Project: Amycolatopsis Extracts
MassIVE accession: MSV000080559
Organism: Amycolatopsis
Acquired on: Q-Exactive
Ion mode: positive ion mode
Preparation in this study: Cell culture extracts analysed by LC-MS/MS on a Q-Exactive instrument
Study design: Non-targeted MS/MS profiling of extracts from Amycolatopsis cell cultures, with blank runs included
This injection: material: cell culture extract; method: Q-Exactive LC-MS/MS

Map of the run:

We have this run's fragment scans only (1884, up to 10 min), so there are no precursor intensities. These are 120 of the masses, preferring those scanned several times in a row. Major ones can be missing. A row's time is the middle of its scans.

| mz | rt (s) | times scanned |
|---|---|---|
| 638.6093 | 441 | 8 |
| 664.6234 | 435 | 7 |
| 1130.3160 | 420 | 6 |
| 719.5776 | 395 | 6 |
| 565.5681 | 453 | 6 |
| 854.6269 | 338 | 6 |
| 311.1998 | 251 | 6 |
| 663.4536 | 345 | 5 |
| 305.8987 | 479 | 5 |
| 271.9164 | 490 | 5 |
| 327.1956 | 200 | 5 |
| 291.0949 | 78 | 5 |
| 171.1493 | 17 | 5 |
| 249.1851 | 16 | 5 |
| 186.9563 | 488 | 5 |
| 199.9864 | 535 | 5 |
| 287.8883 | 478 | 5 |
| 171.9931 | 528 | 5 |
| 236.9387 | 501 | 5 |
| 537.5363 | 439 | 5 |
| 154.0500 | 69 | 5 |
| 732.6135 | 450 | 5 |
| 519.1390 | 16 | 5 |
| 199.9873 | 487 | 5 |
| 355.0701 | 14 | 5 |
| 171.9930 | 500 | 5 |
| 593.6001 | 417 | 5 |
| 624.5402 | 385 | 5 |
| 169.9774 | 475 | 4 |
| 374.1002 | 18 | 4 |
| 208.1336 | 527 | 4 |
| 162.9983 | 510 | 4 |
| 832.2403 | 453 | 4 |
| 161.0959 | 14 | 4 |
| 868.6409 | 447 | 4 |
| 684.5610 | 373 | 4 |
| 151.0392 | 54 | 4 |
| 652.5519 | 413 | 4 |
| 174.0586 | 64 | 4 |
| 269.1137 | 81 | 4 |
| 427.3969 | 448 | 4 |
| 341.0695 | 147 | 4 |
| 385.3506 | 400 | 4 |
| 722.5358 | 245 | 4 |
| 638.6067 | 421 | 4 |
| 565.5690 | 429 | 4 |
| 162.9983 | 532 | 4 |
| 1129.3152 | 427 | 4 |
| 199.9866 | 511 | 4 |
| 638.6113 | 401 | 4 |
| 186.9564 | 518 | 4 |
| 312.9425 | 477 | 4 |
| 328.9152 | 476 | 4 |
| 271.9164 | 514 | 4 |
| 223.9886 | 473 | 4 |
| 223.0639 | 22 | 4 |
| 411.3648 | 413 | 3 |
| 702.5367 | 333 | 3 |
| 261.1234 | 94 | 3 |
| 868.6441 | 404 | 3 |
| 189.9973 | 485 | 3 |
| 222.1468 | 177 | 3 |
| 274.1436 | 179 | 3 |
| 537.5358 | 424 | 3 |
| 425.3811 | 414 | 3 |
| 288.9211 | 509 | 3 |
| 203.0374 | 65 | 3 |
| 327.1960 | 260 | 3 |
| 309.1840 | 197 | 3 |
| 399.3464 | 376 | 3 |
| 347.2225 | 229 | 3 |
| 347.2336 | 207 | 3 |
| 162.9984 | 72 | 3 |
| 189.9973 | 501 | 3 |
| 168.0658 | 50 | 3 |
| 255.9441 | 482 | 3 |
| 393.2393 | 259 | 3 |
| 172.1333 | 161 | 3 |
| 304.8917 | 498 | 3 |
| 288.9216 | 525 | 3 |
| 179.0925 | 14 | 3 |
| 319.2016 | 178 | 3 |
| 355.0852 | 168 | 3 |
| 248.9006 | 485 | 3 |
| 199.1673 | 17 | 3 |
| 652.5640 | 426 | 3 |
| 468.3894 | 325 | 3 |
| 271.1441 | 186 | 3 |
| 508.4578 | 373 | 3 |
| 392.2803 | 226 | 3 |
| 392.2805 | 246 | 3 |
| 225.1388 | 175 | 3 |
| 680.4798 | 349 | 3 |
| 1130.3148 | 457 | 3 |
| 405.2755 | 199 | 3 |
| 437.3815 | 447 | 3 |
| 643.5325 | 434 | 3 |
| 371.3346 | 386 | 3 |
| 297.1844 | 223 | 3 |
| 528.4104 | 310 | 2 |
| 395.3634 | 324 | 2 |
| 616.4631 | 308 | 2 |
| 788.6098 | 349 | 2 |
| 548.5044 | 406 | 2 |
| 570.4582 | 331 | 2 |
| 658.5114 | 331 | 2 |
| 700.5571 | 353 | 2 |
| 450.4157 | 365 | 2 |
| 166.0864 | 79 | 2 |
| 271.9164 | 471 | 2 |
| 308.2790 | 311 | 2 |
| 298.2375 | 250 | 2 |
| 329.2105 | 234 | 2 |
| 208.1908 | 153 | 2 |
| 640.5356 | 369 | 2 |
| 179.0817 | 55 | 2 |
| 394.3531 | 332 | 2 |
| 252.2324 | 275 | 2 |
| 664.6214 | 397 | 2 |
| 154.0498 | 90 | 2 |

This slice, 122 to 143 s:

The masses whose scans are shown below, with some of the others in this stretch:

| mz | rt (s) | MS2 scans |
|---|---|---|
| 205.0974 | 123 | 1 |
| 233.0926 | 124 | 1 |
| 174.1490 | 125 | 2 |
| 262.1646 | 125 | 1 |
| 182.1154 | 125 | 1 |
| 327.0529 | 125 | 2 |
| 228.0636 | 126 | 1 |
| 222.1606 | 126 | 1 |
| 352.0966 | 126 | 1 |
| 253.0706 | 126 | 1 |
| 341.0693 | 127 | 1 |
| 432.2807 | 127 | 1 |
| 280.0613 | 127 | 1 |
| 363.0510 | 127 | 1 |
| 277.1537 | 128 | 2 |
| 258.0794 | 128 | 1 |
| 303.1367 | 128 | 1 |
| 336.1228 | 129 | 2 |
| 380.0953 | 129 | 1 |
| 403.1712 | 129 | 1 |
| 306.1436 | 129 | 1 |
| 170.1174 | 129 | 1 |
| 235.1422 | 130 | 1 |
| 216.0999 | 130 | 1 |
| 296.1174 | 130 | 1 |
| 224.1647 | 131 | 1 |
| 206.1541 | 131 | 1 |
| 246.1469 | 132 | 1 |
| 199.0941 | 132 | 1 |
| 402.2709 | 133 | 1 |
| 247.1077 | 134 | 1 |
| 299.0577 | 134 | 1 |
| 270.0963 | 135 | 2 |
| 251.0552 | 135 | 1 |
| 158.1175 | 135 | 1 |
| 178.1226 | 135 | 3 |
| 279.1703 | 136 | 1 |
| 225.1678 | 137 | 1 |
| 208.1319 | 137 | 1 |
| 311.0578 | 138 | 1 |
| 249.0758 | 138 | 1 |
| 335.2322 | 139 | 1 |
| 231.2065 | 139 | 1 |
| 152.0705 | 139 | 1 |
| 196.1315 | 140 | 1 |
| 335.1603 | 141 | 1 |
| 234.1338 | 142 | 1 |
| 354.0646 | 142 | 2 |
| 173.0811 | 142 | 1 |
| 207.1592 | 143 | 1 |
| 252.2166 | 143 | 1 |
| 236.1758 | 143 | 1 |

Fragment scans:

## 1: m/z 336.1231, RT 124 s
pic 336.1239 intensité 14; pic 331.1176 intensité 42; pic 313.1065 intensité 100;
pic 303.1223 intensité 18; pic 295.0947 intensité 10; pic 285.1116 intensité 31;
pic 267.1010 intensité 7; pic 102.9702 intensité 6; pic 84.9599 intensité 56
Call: Likely calcium adduct ion: CaC14H22N3O4+. Estimated probability 0.66.

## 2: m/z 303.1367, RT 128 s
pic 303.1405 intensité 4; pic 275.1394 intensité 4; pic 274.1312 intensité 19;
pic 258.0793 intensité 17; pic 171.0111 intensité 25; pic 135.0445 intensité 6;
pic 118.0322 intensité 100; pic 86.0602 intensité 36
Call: Ranked ion formulas (unconfirmed): C13H23N2O4S+ 0.13. Mass differences fit C2H7N to 258.0793. By mass alone: 86.0602 C4H8NO+.

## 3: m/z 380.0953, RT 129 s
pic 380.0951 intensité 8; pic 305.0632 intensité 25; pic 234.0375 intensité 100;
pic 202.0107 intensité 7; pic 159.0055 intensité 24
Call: Likely formula C15H19NO9 ([M+Na]+, ion C15H19NNaO9+). Estimated probability 0.99. Likely class: Organooxygen compounds.
Peaks:
  159.0055 = C7H4NaO3+
  202.0107 = C8H5NNaO4+
  234.0375 = C9H9NNaO5+
  305.0632 = C13H14NaO7+ loss of C2H5NO2
  380.0951 = C15H19NNaO9+ precursor

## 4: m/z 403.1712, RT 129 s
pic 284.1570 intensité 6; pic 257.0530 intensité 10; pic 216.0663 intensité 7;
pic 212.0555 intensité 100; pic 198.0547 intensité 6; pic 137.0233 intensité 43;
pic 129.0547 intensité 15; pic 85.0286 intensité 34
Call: Ranked ion formulas (unconfirmed): C17H27N2O9+ 0.30. By mass alone: 85.0286 C4H5O2+.

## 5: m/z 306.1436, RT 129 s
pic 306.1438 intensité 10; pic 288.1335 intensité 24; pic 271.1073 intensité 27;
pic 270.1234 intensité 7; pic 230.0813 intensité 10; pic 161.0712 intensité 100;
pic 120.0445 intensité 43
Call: Ion C15H20N3O4+; neutral C15H19N3O4, RDBE 8; structure open.
Peaks:
  120.0445 = C7H6NO+
  161.0712 = C9H9N2O+
  230.0813 = C13H12NO3+ loss of C2H8N2O
  270.1234 = C15H16N3O2+ loss of 2 H2O
  271.1073 = C15H15N2O3+ loss of H2O + NH3
  288.1335 = C15H18N3O3+ loss of H2O
  306.1438 = C15H20N3O4+ precursor

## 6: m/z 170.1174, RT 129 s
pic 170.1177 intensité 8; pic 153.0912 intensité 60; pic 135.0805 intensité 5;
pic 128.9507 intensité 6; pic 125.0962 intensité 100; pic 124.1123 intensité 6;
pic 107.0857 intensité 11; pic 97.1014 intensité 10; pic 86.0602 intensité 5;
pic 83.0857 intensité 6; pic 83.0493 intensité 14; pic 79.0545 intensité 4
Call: Composition C9H16NO2+; not identified further. Estimated probability 1.00.
Peaks:
  79.0545 = C6H7+ loss of C3H9NO2
  83.0493 = C5H7O+ loss of C4H9NO
  83.0857 = C6H11+ loss of C3H5NO2
  86.0602 = C4H8NO+ loss of C5H8O
  97.1014 = C7H13+ loss of C2H3NO2
  107.0857 = C8H11+ loss of CH5NO2
  124.1123 = C8H14N+ loss of CH2O2
  125.0962 = C8H13O+ loss of CH3NO
  135.0805 = C9H11O+ loss of H2O + NH3
  153.0912 = C9H13O2+ loss of NH3
  170.1177 = C9H16NO2+ precursor

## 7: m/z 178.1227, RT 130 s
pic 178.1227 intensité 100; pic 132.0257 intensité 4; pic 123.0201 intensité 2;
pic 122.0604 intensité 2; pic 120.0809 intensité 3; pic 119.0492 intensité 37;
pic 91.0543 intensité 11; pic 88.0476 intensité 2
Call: Composition C11H16NO+; not identified further. Estimated probability 1.00.
Structure candidates for C11H16NO [M]+, most likely first:
  [(E)-2-(4-hydroxyphenyl)ethenyl]-trimethylazanium, C[N+](C)(C)C=Cc1ccc(O)cc1, p=0.12
  trimethyl(phenacyl)azanium, C[N+](C)(C)CC(=O)c1ccccc1, p=0.10
  trimethyl-(4-methylbenzoyl)azanium, Cc1ccc(C(=O)[N+](C)(C)C)cc1, p=0.06
  (2-formylphenyl)methyl-trimethylazanium, C[N+](C)(C)Cc1ccccc1C=O, p=0.05
  other, p=0.67
Peaks:
  91.0543 = C7H7+ loss of C4H9NO
  119.0492 = C8H7O+ loss of C3H9N
  120.0809 = C8H10N+ loss of C3H6O
  122.0604 = C7H8NO+ loss of C4H8
  178.1227 = C11H16NO+ precursor

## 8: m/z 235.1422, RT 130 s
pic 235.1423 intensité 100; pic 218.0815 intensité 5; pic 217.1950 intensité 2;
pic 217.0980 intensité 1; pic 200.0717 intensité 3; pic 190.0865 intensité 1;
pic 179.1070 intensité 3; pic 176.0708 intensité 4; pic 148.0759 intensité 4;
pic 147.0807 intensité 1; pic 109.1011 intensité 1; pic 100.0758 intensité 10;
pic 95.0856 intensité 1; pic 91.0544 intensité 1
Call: By mass alone: 109.1011 C8H13+, 95.0856 C7H11+.

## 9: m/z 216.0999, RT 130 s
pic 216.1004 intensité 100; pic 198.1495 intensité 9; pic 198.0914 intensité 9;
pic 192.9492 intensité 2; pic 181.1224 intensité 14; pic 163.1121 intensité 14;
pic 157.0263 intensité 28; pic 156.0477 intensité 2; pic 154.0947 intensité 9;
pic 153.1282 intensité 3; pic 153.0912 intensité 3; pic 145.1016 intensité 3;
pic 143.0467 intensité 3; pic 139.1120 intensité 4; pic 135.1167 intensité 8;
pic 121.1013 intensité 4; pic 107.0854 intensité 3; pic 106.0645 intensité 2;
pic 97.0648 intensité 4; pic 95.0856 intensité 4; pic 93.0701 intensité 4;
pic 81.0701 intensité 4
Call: Likely formula C11H15NO2 ([M+Na]+, ion C11H15NNaO2+). Estimated probability 0.72.
Structure candidates for C11H15NO2 [M+Na]+, most likely first:
  benzyl N-propylcarbamate, CCCNC(=O)OCc1ccccc1, p=0.14
  4-[(propan-2-ylamino)methyl]benzoic acid, CC(C)NCc1ccc(C(=O)O)cc1, p=0.04
  other, p=0.82
Peaks:
  81.0701 = C6H9+
  93.0701 = C7H9+
  95.0856 = C7H11+
  97.0648 = C6H9O+
  106.0645 = C7H8N+
  107.0854 = C8H11+
  121.1013 = C9H13+ loss of C2H2NNaO2
  135.1167 = C10H15+ loss of CNNaO2
  139.1120 = C9H15O+ loss of C2NNaO
  143.0467 = C8H8NaO+ loss of C3H7NO
  145.1016 = C11H13+ loss of H2NNaO2
  153.0912 = C9H13O2+ loss of C2H2NNa
  157.0263 = C8H6NaO2+ loss of C3H9N
  163.1121 = C11H15O+ loss of NNaO
  216.1004 = C11H15NNaO2+ precursor

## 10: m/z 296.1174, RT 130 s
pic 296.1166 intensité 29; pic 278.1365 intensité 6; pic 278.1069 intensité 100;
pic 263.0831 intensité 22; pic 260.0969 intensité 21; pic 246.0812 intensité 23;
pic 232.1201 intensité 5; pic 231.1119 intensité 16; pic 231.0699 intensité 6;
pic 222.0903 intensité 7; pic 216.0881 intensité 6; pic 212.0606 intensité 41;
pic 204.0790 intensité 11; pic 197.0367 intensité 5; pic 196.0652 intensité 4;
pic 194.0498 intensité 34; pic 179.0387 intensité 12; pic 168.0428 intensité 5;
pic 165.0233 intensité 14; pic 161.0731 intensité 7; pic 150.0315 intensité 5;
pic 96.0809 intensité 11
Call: Ion formula probably C12H18N5O2S+. Estimated probability 0.81.
Peaks:
  96.0809 = C6H10N+
  165.0233 = C6H5N4S+
  179.0387 = C7H7N4S+
  194.0498 = C7H8N5S+
  196.0652 = C7H10N5S+
  204.0790 = C7H14N3O2S+ loss of C5H4N2
  212.0606 = C7H10N5OS+ loss of C5H8O
  216.0881 = C10H10N5O+
  231.0699 = C11H11N4S+
  231.1119 = C11H13N5O+•
  232.1201 = C11H14N5O+ loss of CH4OS
  246.0812 = C11H12N5S+
  260.0969 = C12H14N5S+ loss of 2 H2O
  263.0831 = C11H13N5OS+•
  278.1069 = C12H16N5OS+ loss of H2O
  296.1166 = C12H18N5O2S+ precursor

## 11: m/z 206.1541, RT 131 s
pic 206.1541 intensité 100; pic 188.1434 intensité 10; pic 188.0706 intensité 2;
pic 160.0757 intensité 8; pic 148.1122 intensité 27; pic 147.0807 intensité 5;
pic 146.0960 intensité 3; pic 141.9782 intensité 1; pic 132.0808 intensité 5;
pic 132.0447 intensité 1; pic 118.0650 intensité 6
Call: Likely formula C13H19NO ([M+H]+, ion C13H20NO+). Estimated probability 0.84.
Peaks:
  118.0650 = C8H8N+ loss of C5H12O
  132.0808 = C9H10N+ loss of C4H10O
  146.0960 = C10H12N+ loss of C3H8O
  147.0807 = C10H11O+ loss of C3H9N
  148.1122 = C10H14N+ loss of C3H6O
  188.1434 = C13H18N+ loss of H2O
  206.1541 = C13H20NO+ precursor

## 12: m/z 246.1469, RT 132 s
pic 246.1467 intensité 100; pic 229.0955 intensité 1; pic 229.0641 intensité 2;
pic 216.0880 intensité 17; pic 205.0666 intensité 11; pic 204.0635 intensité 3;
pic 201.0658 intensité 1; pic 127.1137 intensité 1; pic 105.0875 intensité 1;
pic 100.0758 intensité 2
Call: Composition C13H21NNaO2+; not identified further. This ion alone may not settle the call.

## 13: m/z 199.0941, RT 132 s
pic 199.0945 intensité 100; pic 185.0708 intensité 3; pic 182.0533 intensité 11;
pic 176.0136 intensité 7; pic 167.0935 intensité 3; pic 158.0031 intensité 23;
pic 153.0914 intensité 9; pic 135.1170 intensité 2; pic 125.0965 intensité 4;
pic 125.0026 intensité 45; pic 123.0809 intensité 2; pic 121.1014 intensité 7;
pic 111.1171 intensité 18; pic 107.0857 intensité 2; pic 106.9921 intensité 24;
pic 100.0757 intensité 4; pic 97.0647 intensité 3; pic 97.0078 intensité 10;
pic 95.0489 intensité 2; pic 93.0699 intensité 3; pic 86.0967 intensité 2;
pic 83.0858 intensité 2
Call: Ion formula probably C8H16NaO4+.

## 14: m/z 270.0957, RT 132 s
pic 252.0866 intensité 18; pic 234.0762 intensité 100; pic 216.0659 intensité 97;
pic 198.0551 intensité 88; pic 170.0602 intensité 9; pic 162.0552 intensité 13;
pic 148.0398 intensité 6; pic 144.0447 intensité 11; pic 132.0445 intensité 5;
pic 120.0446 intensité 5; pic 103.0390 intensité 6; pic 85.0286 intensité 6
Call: Likely formula C12H15NO6 ([M+H]+, ion C12H16NO6+). Estimated probability 1.00. Likely class: Benzene and substituted derivatives.
Structure candidates for C12H15NO6 [M+H]+, most likely first:
  2-(2,3,4,5-tetrahydroxypent-1-enylamino)benzoic acid, O=C(O)c1ccccc1NC=C(O)C(O)C(O)CO, p=0.48
  2-[(2,3,4-trihydroxyoxolan-2-yl)methylamino]benzoic acid, O=C(O)c1ccccc1NCC1(O)OCC(O)C1O, p=0.13
  Nc1c(C(=O)O)cccc1C1OC(CO)C(O)C1O, p=0.06
  O=C(O)c1ccccc1NC1OC(CO)C(O)C1O, p=0.04
  2-[(3,4,5-trihydroxyoxan-2-yl)amino]benzoic acid, O=C(O)c1ccccc1NC1OCC(O)C(O)C1O, p=0.04
  other, p=0.25
Peaks:
  85.0286 = C4H5O2+
  103.0390 = C4H7O3+
  120.0446 = C7H6NO+
  132.0445 = C8H6NO+
  144.0447 = C9H6NO+
  148.0398 = C8H6NO2+
  162.0552 = C9H8NO2+
  170.0602 = C11H8NO+
  198.0551 = C12H8NO2+
  216.0659 = C12H10NO3+ loss of 3 H2O
  234.0762 = C12H12NO4+ loss of 2 H2O
  252.0866 = C12H14NO5+ loss of H2O

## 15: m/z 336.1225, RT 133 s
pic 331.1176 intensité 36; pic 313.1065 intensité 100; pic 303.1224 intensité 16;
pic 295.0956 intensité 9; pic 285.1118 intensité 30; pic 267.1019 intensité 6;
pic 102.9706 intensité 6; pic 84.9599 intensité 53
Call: Likely calcium adduct ion: CaC14H22N3O4+. Estimated probability 0.66.

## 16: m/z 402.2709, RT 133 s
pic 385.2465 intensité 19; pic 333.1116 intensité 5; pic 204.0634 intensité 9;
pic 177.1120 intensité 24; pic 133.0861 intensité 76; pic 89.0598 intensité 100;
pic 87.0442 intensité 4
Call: Likely formula C17H36O9 ([M+NH4]+, ion C17H40NO9+). Estimated probability 0.98. Likely class: Organooxygen compounds.
Structure candidates for C17H36O9 [M+NH4]+, most likely first:
  COCCOCCOCCOCCOCCOCCOCCOCCO, p=0.23
  OCCOCCOCCOCCCOCCOCCOCCOCCO (in silico), p=0.06
  OCCOCCOCCCOCCOCCOCCOCCOCCO (in silico), p=0.03
  other, p=0.68
Peaks:
  87.0442 = C4H7O2+
  89.0598 = C4H9O2+
  133.0861 = C6H13O3+
  177.1120 = C8H17O4+

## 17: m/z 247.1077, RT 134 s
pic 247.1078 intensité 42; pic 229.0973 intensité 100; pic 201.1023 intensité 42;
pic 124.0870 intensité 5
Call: Likely formula C13H14N2O3 ([M+H]+, ion C13H15N2O3+). Estimated probability 0.89.
Peaks:
  201.1023 = C12H13N2O+ loss of CH2O2
  229.0973 = C13H13N2O2+ loss of H2O
  247.1078 = C13H15N2O3+ precursor

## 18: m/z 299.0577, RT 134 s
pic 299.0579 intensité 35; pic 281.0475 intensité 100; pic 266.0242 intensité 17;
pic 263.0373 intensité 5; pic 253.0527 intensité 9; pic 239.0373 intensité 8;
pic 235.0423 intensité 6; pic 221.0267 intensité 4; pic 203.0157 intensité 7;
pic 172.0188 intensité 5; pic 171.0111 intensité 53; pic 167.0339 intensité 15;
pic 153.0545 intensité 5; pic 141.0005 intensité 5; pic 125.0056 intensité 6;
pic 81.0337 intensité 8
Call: Ion formula probably C13H15O6S+. Estimated probability 0.60.
Peaks:
  81.0337 = C5H5O+
  125.0056 = C6H5OS+
  141.0005 = C6H5O2S+
  153.0545 = C8H9O3+
  167.0339 = C8H7O4+
  171.0111 = C7H7O3S+
  203.0157 = C11H7O2S+
  221.0267 = C11H9O3S+ loss of C2H6O3
  235.0423 = C12H11O3S+ loss of CH2O2 + H2O
  239.0373 = C11H11O4S+ loss of C2H4O2
  253.0527 = C12H13O4S+ loss of CH2O2
  263.0373 = C13H11O4S+ loss of 2 H2O
  266.0242 = C12H10O5S+•
  281.0475 = C13H13O5S+ loss of H2O
  299.0579 = C13H15O6S+ precursor

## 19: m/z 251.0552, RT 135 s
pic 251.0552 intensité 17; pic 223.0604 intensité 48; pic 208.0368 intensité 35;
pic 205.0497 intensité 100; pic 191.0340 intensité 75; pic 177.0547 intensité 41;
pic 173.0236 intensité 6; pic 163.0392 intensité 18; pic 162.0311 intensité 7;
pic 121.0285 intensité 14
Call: Likely formula C12H10O6 ([M+H]+, ion C12H11O6+). Estimated probability 0.97. Likely class: Naphthalenes.
Structure candidates for C12H10O6 [M+H]+, most likely first:
  4,5,8-trihydroxy-7-methoxy-6-methylnaphthalene-1,2-dione, COc1c(C)c(O)c2c(c1O)C(=O)C(=O)C=C2O, p=0.20
  CCc1c(O)c(O)c2c(c1O)C(O)=CC(=O)C2=O, p=0.04
  other, p=0.76
Peaks:
  121.0285 = C7H5O2+
  163.0392 = C9H7O3+ loss of C3H4O3
  177.0547 = C10H9O3+ loss of C2H2O3
  191.0340 = C10H7O4+ loss of C2H4O2
  205.0497 = C11H9O4+ loss of CH2O2
  208.0368 = C10H8O5+•
  223.0604 = C11H11O5+ loss of CO
  251.0552 = C12H11O6+ precursor

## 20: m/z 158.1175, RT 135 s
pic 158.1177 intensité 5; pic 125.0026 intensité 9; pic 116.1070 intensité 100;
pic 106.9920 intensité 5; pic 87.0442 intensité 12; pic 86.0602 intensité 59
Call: Likely formula C8H15NO2 ([M+H]+, ion C8H16NO2+). Estimated probability 0.91.
Peaks:
  86.0602 = C4H8NO+ loss of C4H8O
  87.0442 = C4H7O2+ loss of C4H9N
  116.1070 = C6H14NO+ loss of C2H2O
  158.1177 = C8H16NO2+ precursor

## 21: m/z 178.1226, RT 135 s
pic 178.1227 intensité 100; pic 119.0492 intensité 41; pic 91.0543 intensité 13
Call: Composition C11H16NO+; not identified further. Estimated probability 1.00.
Peaks:
  91.0543 = C7H7+ loss of C4H9NO
  119.0492 = C8H7O+ loss of C3H9N
  178.1227 = C11H16NO+ precursor

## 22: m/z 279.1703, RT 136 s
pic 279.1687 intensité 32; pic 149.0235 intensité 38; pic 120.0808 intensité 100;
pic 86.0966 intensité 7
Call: Likely formula C15H22N2O3 ([M+H]+, ion C15H23N2O3+). Estimated probability 0.96. Likely class: Carboxylic acids and derivatives.
Structure candidates for C15H22N2O3 [M+H]+, most likely first:
  H-Leu-Phe-OH, CC(C)CC(N)C(=O)NC(Cc1ccccc1)C(=O)O, p=0.05
  H-Phe-Leu-OH, CC(C)CC(NC(=O)C(N)Cc1ccccc1)C(=O)O, p=0.05
  other, p=0.90
Peaks:
  86.0966 = C5H12N+
  120.0808 = C8H10N+
  149.0235 = C8H5O3+
  279.1687 = C15H23N2O3+ precursor

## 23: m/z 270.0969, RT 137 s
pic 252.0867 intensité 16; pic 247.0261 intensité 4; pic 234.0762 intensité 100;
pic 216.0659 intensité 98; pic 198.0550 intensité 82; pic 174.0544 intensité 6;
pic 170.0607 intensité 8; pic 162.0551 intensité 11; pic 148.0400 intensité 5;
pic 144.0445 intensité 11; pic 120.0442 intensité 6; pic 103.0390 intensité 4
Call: Likely formula C12H15NO6 ([M+H]+, ion C12H16NO6+). Estimated probability 1.00. Likely class: Benzene and substituted derivatives.
Structure candidates for C12H15NO6 [M+H]+, most likely first:
  2-(2,3,4,5-tetrahydroxypent-1-enylamino)benzoic acid, O=C(O)c1ccccc1NC=C(O)C(O)C(O)CO, p=0.48
  2-[(2,3,4-trihydroxyoxolan-2-yl)methylamino]benzoic acid, O=C(O)c1ccccc1NCC1(O)OCC(O)C1O, p=0.13
  Nc1c(C(=O)O)cccc1C1OC(CO)C(O)C1O, p=0.06
  O=C(O)c1ccccc1NC1OC(CO)C(O)C1O, p=0.04
  2-[(3,4,5-trihydroxyoxan-2-yl)amino]benzoic acid, O=C(O)c1ccccc1NC1OCC(O)C(O)C1O, p=0.04
  other, p=0.25
Peaks:
  103.0390 = C4H7O3+
  120.0442 = C7H6NO+
  144.0445 = C9H6NO+
  148.0400 = C8H6NO2+
  162.0551 = C9H8NO2+
  170.0607 = C11H8NO+
  174.0544 = C10H8NO2+
  198.0550 = C12H8NO2+
  216.0659 = C12H10NO3+ loss of 3 H2O
  234.0762 = C12H12NO4+ loss of 2 H2O
  252.0867 = C12H14NO5+ loss of H2O

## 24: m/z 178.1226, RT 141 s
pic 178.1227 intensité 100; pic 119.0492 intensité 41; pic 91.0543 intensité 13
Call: Composition C11H16NO+; not identified further. Estimated probability 1.00.
Structure candidates for C11H16NO [M]+, most likely first:
  trimethyl(phenacyl)azanium, C[N+](C)(C)CC(=O)c1ccccc1, p=0.28
  (2-formylphenyl)methyl-trimethylazanium, C[N+](C)(C)Cc1ccccc1C=O, p=0.18
  [(E)-2-(4-hydroxyphenyl)ethenyl]-trimethylazanium, C[N+](C)(C)C=Cc1ccc(O)cc1, p=0.13
  trimethyl-(4-methylbenzoyl)azanium, Cc1ccc(C(=O)[N+](C)(C)C)cc1, p=0.05
  other, p=0.36
Peaks:
  91.0543 = C7H7+ loss of C4H9NO
  119.0492 = C8H7O+ loss of C3H9N
  178.1227 = C11H16NO+ precursor

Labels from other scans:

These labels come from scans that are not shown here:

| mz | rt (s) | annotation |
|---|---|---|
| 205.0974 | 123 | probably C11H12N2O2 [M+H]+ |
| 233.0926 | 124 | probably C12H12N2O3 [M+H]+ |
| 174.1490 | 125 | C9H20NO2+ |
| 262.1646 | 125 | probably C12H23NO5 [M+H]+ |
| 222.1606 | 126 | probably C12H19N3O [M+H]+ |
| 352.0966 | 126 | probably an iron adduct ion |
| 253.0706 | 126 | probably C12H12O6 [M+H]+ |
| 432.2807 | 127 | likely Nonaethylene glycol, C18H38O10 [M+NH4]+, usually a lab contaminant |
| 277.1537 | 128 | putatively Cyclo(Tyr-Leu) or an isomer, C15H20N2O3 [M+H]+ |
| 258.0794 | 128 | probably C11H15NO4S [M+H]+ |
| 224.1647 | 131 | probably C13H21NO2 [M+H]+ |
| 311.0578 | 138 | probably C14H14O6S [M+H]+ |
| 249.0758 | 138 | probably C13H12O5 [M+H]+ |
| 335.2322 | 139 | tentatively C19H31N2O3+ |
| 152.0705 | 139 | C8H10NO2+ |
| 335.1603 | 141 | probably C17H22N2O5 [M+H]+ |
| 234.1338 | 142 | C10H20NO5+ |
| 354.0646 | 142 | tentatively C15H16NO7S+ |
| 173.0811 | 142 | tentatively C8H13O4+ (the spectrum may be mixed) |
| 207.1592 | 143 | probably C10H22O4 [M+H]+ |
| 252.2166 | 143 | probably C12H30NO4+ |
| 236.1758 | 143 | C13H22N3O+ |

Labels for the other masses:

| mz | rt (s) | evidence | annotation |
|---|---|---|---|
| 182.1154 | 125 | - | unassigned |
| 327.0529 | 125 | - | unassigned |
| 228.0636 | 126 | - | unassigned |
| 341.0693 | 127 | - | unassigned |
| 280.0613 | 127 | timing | probably [M+Na]+ of the molecule that gives 258.0794 (C11H15NO4S) |
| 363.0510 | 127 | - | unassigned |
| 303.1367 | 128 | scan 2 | unassigned |
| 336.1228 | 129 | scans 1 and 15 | probably a calcium adduct ion |
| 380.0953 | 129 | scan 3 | probably C15H19NO9 [M+Na]+ |
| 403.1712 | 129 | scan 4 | unassigned |
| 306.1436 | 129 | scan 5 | C15H20N3O4+ |
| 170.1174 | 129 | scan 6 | C9H16NO2+ |
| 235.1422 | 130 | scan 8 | unassigned |
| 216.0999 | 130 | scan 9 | probably C11H15NO2 [M+Na]+ |
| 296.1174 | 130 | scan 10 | tentatively C12H18N5O2S+ |
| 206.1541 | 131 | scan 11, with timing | probably [M+H-H2O]+ of the molecule that gives 224.1647 (C13H21NO2) |
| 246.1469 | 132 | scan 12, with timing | probably [M+Na]+ of the molecule that gives 224.1647 (C13H21NO2) |
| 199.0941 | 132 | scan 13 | tentatively C8H16NaO4+ |
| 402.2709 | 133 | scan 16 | probably C17H36O9 [M+NH4]+, in a PEG-type series, so probably a contaminant |
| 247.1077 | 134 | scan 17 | probably C13H14N2O3 [M+H]+ |
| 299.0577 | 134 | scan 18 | tentatively C13H15O6S+ |
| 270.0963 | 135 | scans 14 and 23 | probably C12H15NO6 [M+H]+ |
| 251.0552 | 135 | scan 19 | probably C12H10O6 [M+H]+ |
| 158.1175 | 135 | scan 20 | probably C8H15NO2 [M+H]+ |
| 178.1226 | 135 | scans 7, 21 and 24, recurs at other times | C11H16NO+ (perhaps background, or a peak's tail) |
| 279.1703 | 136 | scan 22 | probably C15H22N2O3 [M+H]+ |
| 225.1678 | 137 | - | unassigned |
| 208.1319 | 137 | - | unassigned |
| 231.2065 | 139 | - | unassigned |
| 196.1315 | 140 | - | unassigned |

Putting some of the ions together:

- At 128 s, 2 masses probably come from one molecule, C11H15NO4S: 258.0794 [M+H]+ and 280.0613 [M+Na]+.
- At 131 s, 3 masses probably come from one molecule, C13H21NO2: 224.1647 [M+H]+, 246.1469 [M+Na]+ and 206.1541 [M+H-H2O]+.